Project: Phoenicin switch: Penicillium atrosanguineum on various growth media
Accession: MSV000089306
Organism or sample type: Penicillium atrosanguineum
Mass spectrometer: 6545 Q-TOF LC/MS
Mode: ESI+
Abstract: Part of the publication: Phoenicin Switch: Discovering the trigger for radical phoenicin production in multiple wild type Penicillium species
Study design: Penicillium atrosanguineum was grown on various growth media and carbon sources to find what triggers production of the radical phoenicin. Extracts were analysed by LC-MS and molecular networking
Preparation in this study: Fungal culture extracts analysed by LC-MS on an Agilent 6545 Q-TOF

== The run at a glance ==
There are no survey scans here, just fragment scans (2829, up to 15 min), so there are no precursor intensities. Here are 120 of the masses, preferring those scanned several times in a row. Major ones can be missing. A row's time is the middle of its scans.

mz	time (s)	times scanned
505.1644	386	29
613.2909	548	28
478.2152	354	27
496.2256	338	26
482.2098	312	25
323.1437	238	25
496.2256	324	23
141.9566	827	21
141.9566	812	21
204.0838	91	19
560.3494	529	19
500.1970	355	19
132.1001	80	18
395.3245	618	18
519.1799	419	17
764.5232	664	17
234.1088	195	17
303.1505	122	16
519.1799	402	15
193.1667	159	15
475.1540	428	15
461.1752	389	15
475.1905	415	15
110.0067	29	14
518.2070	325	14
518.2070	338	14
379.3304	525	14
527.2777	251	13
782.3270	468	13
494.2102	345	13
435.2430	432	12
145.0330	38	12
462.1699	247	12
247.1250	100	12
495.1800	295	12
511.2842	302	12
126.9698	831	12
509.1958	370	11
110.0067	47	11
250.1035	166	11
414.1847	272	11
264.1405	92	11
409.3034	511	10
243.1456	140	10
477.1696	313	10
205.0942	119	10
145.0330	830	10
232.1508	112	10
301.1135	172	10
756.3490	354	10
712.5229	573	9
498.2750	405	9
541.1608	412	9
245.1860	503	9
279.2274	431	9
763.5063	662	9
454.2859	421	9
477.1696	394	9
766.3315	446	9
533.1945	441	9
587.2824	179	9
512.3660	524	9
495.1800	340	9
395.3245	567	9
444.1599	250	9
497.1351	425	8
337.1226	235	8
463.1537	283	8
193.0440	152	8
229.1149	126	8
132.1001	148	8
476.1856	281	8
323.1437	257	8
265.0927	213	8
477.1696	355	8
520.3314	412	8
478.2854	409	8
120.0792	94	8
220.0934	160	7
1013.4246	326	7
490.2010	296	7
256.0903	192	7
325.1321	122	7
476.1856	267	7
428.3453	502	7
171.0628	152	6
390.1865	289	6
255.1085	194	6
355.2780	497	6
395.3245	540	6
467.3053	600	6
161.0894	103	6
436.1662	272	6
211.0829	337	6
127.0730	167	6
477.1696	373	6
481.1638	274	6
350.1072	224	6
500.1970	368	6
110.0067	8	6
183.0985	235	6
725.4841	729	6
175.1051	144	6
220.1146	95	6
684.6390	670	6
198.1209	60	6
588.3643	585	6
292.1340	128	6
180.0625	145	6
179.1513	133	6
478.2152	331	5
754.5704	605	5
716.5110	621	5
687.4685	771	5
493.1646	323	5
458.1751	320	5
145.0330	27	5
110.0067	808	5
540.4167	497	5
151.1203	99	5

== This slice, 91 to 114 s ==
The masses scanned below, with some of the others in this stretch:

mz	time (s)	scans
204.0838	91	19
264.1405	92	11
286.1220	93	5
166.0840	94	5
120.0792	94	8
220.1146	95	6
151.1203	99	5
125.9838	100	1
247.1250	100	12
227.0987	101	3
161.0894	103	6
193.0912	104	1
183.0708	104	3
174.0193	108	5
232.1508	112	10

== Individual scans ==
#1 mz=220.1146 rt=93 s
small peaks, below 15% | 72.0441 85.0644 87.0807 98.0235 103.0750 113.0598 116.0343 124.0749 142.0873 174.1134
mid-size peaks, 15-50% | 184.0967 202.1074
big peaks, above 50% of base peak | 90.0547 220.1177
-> Not annotated.

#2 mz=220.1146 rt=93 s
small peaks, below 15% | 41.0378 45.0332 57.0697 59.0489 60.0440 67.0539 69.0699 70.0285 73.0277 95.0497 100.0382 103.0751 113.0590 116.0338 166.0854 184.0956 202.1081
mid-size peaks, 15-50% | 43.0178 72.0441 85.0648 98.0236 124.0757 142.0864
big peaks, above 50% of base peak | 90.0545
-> Fragments with one fitting formula: 69.0699 C5H9+, 67.0539 C5H7+, 57.0697 C4H9+.

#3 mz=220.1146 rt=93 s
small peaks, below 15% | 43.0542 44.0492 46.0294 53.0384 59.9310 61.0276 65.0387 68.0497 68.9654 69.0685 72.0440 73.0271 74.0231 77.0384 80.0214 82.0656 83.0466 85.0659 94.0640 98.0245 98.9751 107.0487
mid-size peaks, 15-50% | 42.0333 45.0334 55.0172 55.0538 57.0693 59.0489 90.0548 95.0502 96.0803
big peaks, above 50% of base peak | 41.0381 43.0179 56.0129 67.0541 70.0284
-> Fragments with one fitting formula: 96.0803 C6H10N+, 82.0656 C5H8N+, 67.0541 C5H7+, 65.0387 C5H5+, 57.0693 C4H9+, 55.0538 C4H7+, 44.0492 C2H6N+, 43.0542 C3H7+, 42.0333 C2H4N+, 41.0381 C3H5+.

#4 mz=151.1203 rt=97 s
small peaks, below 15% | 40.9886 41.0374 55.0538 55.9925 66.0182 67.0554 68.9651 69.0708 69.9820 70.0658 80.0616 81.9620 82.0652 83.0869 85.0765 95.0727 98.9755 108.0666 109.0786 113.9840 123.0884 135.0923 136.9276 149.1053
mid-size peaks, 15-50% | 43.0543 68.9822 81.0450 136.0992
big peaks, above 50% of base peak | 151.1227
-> C9H15N2+; most likely C9H14N2 as [M+H]+. No structure assigned. Confidence 0.86.
Possible structures for C9H14N2 [M+H]+ (probability): 21% 3,5-diethyl-2-methylpyrazine, CCc1cnc(C)c(CC)n1 | 20% Diethylmethyl pyrazine, CCc1ncc(C)nc1CC | 8% 2-ethyl-3,5,6-trimethylpyrazine, CCc1nc(C)c(C)nc1C | 3% 2-ethyl-3-propan-2-ylpyrazine, CCc1nccnc1C(C)C | 48% not listed
Fragment ions: 151.1227 precursor | 136.0992 C8H12N2+• | 135.0923 C8H11N2+ (loss of CH4) | 82.0652 C5H8N+ (loss of C4H7N) | 81.0450 C4H5N2+ (loss of C5H10) | 69.0708 C5H9+ (loss of C4H6N2) | 55.0538 C4H7+ (loss of C5H8N2) | 43.0543 C3H7+ | 41.0374 C3H5+

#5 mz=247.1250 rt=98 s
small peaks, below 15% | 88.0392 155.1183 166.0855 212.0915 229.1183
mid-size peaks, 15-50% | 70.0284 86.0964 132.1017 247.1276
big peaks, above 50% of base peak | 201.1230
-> Fragments with one fitting formula: 86.0964 C5H12N+. Possible markers: 86.0964 (leucine or isoleucine immonium).

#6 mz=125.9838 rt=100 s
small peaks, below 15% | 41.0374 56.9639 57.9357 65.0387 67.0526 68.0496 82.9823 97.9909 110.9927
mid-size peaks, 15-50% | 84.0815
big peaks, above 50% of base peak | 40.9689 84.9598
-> Reads as inorganic or metal-containing ion. This scan alone may not settle the call. Confidence 0.68.

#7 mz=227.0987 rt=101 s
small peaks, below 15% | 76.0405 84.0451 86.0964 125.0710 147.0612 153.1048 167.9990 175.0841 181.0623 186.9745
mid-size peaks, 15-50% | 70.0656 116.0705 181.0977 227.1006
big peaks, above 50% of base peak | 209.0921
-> Fragments with one fitting formula: 116.0705 C5H10NO2+, 84.0451 C4H6NO+, 70.0656 C4H8N+. Possible markers: 70.0656 (proline immonium).

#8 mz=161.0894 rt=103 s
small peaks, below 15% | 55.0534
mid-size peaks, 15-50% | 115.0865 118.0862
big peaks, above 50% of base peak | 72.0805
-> Fragments with one fitting formula: 55.0534 C4H7+.

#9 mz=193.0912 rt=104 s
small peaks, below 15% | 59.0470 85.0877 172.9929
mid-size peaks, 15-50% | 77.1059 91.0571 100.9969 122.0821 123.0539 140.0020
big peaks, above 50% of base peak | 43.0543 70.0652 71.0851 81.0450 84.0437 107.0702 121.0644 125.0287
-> Neutral losses: C5H8 to 125.0287. Fragments with one fitting formula: 107.0702 C4H11O3+, 43.0543 C3H7+.

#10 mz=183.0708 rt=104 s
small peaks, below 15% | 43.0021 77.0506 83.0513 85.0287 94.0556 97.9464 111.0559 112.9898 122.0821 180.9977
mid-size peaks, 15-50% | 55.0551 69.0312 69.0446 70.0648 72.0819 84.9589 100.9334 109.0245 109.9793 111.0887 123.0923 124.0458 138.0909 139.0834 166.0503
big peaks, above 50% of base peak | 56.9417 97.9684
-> Fragments with one fitting formula: 123.0923 C7H11N2+, 70.0648 C4H8N+, 69.0446 C3H5N2+, 55.0551 C4H7+. Possible markers: 70.0648 (proline immonium).

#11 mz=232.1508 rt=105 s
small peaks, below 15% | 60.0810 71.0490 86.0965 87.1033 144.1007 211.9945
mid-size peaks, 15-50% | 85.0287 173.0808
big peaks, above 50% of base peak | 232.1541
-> Composition C11H22NO4+; not identified further. Confidence 0.92.
Fragment ions: 232.1541 precursor | 173.0808 C8H13O4+ (loss of C3H9N) | 144.1007 C7H14NO2+ (loss of C4H8O2) | 85.0287 C4H5O2+ | 71.0490 C4H7O+ | 60.0810 C3H10N+

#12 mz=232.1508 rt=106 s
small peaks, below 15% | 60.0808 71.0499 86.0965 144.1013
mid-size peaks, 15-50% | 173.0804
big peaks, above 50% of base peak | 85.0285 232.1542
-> Composition C11H22NO4+; not identified further. Confidence 0.92.
Fragment ions: 232.1542 precursor | 173.0804 C8H13O4+ (loss of C3H9N) | 86.0965 C5H12N+ | 85.0285 C4H5O2+ | 71.0499 C4H7O+ | 60.0808 C3H10N+

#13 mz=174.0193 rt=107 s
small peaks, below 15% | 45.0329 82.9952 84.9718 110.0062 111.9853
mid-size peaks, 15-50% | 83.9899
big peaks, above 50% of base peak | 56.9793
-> Formula candidates: C4H9NNaO3S+, score 0.11.

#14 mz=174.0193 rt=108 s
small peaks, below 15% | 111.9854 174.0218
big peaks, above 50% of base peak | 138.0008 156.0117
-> C6H8NO3S+; most likely C6H7NO3S as [M+H]+. No structure assigned. Confidence 0.84.
Fragment ions: 174.0218 precursor | 156.0117 C6H6NO2S+ (loss of H2O) | 138.0008 C6H4NOS+ (loss of 2 H2O)

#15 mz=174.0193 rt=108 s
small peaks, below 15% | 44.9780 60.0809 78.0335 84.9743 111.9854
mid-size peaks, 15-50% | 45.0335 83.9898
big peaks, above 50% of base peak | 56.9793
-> Formula candidates: C4H9NNaO3S+, score 0.13.

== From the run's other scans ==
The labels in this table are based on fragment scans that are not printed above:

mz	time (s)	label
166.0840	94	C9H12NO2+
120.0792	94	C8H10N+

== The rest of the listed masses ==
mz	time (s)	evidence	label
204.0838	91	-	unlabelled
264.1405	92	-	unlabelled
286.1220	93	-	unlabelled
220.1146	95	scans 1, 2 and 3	unlabelled
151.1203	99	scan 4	probably C9H14N2 [M+H]+
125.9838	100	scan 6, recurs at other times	probably an inorganic or metal-containing ion (perhaps background, or a peak's tail)
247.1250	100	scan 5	unlabelled
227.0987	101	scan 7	unlabelled
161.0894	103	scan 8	unlabelled
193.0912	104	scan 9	unlabelled
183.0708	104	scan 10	unlabelled
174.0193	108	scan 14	probably C6H7NO3S [M+H]+
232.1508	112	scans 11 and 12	C11H22NO4+